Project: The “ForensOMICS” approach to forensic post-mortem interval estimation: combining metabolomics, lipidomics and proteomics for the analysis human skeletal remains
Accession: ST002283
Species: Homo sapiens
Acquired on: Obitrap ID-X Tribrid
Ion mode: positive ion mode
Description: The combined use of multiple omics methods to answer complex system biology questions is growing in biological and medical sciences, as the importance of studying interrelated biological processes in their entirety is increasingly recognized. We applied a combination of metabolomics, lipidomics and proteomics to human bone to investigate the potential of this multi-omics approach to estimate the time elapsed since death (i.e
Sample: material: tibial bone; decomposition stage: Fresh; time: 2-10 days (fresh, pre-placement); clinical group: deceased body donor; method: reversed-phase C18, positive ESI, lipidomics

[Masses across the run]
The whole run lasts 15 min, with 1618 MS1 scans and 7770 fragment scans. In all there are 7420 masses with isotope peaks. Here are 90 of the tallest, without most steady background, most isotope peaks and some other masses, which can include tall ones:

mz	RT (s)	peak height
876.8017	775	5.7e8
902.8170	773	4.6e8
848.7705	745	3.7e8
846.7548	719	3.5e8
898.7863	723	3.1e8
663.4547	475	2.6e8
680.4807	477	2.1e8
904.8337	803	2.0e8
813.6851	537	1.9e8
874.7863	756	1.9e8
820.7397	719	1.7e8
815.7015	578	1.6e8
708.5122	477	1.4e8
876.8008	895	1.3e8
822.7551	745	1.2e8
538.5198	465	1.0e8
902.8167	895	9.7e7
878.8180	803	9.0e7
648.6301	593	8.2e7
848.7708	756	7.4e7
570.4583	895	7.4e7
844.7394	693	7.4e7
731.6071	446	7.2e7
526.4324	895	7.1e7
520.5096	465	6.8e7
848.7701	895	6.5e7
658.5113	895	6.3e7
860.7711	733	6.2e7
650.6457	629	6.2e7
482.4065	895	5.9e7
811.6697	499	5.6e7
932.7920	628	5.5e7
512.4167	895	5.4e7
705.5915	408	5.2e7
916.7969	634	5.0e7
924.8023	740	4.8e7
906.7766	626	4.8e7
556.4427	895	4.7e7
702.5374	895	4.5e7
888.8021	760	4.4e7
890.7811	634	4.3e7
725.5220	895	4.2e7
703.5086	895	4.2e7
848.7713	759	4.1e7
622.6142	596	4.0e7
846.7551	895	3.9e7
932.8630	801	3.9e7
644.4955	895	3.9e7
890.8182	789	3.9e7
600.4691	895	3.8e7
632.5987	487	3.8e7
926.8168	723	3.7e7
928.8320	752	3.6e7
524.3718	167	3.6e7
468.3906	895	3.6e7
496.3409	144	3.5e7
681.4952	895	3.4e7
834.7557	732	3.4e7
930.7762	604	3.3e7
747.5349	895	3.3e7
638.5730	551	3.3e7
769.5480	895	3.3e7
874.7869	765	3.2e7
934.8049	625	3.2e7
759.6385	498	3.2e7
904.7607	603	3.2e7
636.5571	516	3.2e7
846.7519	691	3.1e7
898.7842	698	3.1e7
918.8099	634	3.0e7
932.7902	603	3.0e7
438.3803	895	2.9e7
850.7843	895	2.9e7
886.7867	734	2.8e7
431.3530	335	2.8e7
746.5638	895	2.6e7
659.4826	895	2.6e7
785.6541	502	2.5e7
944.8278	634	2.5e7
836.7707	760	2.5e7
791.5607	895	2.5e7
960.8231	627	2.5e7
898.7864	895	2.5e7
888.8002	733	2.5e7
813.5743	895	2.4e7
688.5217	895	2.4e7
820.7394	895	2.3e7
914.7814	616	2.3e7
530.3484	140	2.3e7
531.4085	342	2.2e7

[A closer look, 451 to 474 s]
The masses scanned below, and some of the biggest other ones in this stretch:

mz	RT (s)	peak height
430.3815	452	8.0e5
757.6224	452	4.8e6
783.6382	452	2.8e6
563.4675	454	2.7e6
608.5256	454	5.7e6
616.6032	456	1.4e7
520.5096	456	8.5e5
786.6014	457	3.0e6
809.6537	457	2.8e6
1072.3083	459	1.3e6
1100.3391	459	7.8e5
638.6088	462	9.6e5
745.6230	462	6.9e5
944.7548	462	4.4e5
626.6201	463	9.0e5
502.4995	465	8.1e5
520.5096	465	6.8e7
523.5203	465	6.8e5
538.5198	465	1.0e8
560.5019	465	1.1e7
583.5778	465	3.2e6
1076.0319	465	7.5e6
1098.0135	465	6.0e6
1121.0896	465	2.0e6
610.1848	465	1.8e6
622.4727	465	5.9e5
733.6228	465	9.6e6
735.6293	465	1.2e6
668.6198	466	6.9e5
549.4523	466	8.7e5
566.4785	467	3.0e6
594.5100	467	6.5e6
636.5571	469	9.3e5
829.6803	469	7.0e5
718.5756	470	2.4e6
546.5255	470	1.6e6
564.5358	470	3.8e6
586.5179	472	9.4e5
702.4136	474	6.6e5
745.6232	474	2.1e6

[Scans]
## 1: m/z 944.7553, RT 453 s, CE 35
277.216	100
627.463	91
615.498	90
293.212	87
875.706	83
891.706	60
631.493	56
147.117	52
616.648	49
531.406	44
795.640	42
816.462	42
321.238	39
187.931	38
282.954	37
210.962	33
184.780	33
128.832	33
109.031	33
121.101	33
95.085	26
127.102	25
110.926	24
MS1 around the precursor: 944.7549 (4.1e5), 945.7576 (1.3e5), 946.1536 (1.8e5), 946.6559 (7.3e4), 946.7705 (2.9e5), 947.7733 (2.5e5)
Likely formula C57H98O9 ([M+NH4]+, ion C57H102NO9+). This scan alone may not settle the call.
Peak assignments:
  95.085 = C7H11+
  121.101 = C9H13+
  147.117 = C11H15+
  277.216 = C18H29O2+
  293.212 = C18H29O3+
  531.406 = C33H55O5+
  615.498 = C39H67O5+
  627.463 = C39H63O6+
  631.493 = C39H67O6+
  891.706 = C57H95O7+ (2 H2O + NH3 lost)

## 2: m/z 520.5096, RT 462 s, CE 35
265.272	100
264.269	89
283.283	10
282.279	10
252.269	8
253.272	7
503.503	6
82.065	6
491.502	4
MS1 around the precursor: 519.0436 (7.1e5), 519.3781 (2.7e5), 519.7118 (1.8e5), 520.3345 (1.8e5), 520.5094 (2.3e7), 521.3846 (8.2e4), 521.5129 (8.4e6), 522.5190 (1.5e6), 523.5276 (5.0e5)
Ion formula C34H66NO2+; adduct and structure open. Much of the strong signal is not assigned to this ion.

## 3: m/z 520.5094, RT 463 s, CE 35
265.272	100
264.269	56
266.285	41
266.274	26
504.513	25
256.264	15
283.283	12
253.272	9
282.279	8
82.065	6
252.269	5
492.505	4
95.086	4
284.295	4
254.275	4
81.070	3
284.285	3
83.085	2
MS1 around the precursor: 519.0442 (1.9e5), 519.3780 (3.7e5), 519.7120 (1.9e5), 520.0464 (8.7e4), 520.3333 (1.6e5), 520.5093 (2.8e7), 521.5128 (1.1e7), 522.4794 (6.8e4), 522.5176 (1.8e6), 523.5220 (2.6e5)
Ion formula C34H66NO2+; adduct and structure open. Much of the strong signal is not assigned to this ion.

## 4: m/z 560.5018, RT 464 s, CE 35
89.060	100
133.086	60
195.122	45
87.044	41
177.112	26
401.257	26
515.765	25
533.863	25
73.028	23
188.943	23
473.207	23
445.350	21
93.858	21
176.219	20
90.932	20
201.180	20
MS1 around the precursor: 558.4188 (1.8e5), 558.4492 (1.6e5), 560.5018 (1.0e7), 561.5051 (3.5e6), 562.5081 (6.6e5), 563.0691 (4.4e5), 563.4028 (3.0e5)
Likely the lipid Cer 34:1;O2 (C34H67NO3, [M+Na]+). This ion alone may not settle the call.
Peak assignments:
  73.028 = C3H5O2+
  87.044 = C4H7O2+

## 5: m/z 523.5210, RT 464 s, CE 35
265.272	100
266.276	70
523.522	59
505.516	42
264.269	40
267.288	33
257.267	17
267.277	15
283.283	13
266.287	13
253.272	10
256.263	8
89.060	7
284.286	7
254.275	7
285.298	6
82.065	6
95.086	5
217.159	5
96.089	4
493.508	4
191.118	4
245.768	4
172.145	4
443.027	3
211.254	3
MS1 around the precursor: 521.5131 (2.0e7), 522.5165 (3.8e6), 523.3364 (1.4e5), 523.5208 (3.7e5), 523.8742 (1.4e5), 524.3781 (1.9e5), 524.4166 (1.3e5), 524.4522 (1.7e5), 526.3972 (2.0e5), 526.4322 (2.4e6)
Low-mass fragments fit 95.086 C7H11+, 89.060 C4H9O2+, 82.065 C5H8N+.

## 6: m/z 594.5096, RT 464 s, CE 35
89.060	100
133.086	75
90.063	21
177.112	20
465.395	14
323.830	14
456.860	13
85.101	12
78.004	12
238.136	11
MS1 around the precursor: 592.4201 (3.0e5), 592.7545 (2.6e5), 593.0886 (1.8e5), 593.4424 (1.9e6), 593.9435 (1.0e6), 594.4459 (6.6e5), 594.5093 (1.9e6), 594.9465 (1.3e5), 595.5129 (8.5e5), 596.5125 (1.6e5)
Low-mass fragments fit 89.060 C4H9O2+, 85.101 C6H13+. Possible markers: 89.060 (polyethylene glycol unit).

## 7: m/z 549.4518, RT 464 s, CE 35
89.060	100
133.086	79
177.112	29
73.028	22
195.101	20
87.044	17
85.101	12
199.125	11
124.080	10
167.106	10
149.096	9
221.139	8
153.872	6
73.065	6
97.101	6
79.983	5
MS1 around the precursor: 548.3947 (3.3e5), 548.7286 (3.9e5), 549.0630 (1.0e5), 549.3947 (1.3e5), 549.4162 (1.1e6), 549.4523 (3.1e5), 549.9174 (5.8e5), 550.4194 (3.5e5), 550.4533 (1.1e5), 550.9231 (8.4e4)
Best ion formula, uncertain: C34H61O5+. This ion alone may not settle the call. The spectrum may be mixed.
Peak assignments:
  73.028 = C3H5O2+
  73.065 = C4H9O+
  85.101 = C6H13+
  87.044 = C4H7O2+
  97.101 = C7H13+
  149.096 = C10H13O+
  167.106 = C10H15O2+
  195.101 = C11H15O3+

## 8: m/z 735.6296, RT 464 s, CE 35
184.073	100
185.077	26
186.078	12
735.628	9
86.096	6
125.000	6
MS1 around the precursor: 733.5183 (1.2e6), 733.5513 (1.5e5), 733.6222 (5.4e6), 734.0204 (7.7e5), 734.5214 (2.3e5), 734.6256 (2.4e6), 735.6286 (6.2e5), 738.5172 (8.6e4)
Lipid SM 36:0;O2 (C41H85N2O6P, [M+H]+); chains and positions are not fixed. The selected precursor is its M+2 isotope peak.

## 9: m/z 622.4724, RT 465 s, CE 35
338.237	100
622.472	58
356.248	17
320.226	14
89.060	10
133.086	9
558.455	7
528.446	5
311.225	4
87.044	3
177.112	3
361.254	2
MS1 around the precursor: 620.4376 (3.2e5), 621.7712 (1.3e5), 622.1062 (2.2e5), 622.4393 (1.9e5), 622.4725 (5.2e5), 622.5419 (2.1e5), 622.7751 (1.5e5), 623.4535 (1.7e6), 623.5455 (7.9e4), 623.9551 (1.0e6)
Low-mass fragments fit 89.060 C4H9O2+. The spectrum may be mixed.

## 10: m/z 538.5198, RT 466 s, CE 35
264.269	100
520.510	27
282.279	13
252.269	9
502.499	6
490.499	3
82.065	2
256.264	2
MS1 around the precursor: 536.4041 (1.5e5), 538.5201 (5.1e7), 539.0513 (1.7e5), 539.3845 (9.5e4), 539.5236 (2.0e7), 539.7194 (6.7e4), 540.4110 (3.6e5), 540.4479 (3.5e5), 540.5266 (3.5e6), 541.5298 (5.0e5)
Elutes with scan 4, and together they fit one molecule, C34H67NO3, as [M+Na]+ there and [M+H]+ here. Lipid: Cer 18:1;O2/16:0 (C34H67NO3, [M+H]+).
Peak assignments:
  252.269 = C17H34N+
  264.269 = C18H34N+
  282.279 = C18H36NO+
  502.499 = C34H64NO+ (2 H2O lost)
  520.510 = C34H66NO2+ (H2O lost)

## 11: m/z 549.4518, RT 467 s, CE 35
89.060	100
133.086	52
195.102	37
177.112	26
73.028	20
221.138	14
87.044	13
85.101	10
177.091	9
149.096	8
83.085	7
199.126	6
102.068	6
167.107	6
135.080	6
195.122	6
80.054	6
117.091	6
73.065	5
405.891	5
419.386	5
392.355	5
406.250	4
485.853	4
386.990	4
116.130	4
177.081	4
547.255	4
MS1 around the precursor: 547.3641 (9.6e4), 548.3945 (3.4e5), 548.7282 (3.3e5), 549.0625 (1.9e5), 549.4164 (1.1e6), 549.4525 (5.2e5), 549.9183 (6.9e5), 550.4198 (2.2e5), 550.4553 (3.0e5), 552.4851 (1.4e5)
Best ion formula, uncertain: C34H61O5+. This ion alone may not settle the call. The spectrum may be mixed.
Peak assignments:
  73.028 = C3H5O2+
  73.065 = C4H9O+
  83.085 = C6H11+
  85.101 = C6H13+
  87.044 = C4H7O2+
  117.091 = C6H13O2+
  135.080 = C9H11O+
  149.096 = C10H13O+
  167.107 = C10H15O2+
  177.091 = C11H13O2+
  195.102 = C11H15O3+
  195.122 = C8H19O5+

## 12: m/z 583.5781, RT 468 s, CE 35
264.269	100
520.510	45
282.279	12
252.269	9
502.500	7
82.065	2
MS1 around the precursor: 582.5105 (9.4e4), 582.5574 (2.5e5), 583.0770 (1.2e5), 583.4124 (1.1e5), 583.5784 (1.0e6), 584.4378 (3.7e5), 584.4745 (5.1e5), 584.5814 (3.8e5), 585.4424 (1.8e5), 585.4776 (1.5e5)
A weak lead: Cer 36:1;O2, C36H71NO3, [M+NH4]+.
Peak assignments:
  252.269 = C17H34N+
  264.269 = C18H34N+
  282.279 = C18H36NO+
  502.500 = C34H64NO+
  520.510 = C34H66NO2+

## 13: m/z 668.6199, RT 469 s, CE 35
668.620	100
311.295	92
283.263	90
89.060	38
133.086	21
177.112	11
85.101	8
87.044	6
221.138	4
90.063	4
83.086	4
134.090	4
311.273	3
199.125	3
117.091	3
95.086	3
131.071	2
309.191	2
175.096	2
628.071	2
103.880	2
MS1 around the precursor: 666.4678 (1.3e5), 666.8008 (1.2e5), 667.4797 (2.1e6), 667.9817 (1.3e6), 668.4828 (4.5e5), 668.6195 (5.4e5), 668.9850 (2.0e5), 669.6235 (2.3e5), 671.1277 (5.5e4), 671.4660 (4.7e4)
Best ion formula, uncertain: C41H82NO5+. The spectrum may be mixed.
Peak assignments:
  83.086 = C6H11+
  85.101 = C6H13+
  87.044 = C4H7O2+
  283.263 = C18H35O2+
  311.295 = C20H39O2+
  668.620 = precursor

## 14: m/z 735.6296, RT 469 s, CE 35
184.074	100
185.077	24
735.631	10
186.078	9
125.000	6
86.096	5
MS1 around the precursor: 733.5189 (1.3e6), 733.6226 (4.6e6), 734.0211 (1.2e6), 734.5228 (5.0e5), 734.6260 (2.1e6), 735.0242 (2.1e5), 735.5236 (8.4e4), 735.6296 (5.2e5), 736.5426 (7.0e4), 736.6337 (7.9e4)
Lipid SM 36:0;O2 (C41H85N2O6P, [M+H]+); chains and positions are not fixed. The selected precursor is its M+2 isotope peak.

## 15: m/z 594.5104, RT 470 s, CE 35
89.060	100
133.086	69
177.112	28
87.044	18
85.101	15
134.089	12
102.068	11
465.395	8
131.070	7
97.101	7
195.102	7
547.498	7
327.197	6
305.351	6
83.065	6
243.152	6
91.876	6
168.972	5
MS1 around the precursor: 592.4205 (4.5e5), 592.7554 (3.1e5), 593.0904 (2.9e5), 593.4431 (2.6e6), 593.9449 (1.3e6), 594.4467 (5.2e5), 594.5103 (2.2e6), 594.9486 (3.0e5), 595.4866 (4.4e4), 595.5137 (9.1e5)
Low-mass fragments fit 131.070 C6H11O3+, 97.101 C7H13+, 89.060 C4H9O2+, 87.044 C4H7O2+, 85.101 C6H13+. Possible markers: 89.060 (polyethylene glycol unit).

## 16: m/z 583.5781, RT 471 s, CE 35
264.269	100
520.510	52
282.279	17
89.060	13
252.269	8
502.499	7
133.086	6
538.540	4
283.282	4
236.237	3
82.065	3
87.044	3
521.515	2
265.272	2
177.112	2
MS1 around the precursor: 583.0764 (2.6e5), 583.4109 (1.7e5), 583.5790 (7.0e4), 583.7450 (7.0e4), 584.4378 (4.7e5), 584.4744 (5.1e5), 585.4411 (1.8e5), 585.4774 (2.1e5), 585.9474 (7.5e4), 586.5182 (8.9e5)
A weak lead: Cer 36:1;O2, C36H71NO3, [M+NH4]+. The spectrum may be mixed.
Peak assignments:
  252.269 = C17H34N+
  264.269 = C18H34N+
  282.279 = C18H36NO+
  502.499 = C34H64NO+
  520.510 = C34H66NO2+

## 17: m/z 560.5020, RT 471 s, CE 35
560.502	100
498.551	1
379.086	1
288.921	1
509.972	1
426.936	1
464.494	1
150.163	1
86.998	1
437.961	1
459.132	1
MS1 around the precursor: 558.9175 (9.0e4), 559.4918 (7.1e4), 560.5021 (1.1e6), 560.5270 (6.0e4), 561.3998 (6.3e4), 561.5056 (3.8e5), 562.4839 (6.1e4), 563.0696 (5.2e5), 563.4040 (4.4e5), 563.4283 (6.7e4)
Ion formula C34H67NNaO3+; adduct and structure open. This ion alone may not settle the call.

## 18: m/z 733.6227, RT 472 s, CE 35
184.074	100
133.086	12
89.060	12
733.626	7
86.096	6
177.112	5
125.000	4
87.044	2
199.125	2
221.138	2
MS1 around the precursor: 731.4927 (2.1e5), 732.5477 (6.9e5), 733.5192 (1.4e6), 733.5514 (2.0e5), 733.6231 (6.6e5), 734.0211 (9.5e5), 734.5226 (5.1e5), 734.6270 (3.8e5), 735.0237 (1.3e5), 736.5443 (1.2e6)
Likely formula C41H85N2O6P ([M+H]+, ion C41H86N2O6P+). Likely class: Sphingolipids. The spectrum may be mixed.
Peak assignments:
  86.096 = C5H12N+
  184.074 = C5H15NO4P+
  733.626 = precursor

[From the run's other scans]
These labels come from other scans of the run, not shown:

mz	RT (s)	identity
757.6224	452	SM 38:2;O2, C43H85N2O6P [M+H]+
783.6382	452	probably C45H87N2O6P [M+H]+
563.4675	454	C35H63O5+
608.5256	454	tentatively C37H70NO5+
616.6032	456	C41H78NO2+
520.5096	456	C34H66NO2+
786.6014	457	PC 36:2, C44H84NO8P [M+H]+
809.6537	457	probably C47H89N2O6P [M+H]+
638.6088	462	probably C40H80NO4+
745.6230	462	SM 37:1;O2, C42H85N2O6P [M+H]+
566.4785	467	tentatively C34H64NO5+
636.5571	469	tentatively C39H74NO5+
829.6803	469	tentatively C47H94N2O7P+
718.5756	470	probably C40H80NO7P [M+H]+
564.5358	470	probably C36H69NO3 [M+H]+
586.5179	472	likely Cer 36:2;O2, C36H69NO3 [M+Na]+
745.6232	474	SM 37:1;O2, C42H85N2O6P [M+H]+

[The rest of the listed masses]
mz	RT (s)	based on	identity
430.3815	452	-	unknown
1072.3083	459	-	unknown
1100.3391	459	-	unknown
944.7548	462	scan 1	probably C57H98O9 [M+NH4]+
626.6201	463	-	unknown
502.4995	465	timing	probably [M+H-2H2O]+ of the molecule that gives 538.5198 (Cer 18:1;O2/16:0)
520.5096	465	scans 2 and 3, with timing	probably [M+H-H2O]+ of the molecule that gives 538.5198 (Cer 18:1;O2/16:0)
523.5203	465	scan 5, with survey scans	probably an isotope peak of 520.5096
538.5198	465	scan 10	Cer 18:1;O2/16:0, C34H67NO3 [M+H]+
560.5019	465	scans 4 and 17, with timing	probably [M+Na]+ of the molecule that gives 538.5198 (Cer 18:1;O2/16:0)
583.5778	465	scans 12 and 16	tentatively Cer 36:1;O2, C36H71NO3 [M+NH4]+
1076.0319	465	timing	probably [2M+H]+ of the molecule that gives 538.5198 (Cer 18:1;O2/16:0)
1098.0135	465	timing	probably [2M+Na]+ of the molecule that gives 538.5198 (Cer 18:1;O2/16:0)
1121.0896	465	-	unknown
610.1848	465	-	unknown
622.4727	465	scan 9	unknown
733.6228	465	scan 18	probably C41H85N2O6P [M+H]+ (the spectrum may be mixed)
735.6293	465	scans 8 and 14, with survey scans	probably an isotope peak of 733.6228
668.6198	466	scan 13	tentatively C41H82NO5+ (the spectrum may be mixed)
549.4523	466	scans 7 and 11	tentatively C34H61O5+ (the spectrum may be mixed)
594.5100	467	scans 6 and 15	unknown
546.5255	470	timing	probably [M+H-H2O]+ of the molecule that gives 564.5358 (C36H69NO3)
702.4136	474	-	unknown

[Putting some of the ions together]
- At 465 s, 6 masses probably come from one molecule, Cer 18:1;O2/16:0 (C34H67NO3): 538.5198 [M+H]+, 560.5019 [M+Na]+, 520.5096 [M+H-H2O]+, 502.4995 [M+H-2H2O]+, 1076.0319 [2M+H]+ and 1098.0135 [2M+Na]+.
- At 470 s, 2 masses probably come from one molecule, C36H69NO3: 564.5358 [M+H]+ and 546.5255 [M+H-H2O]+.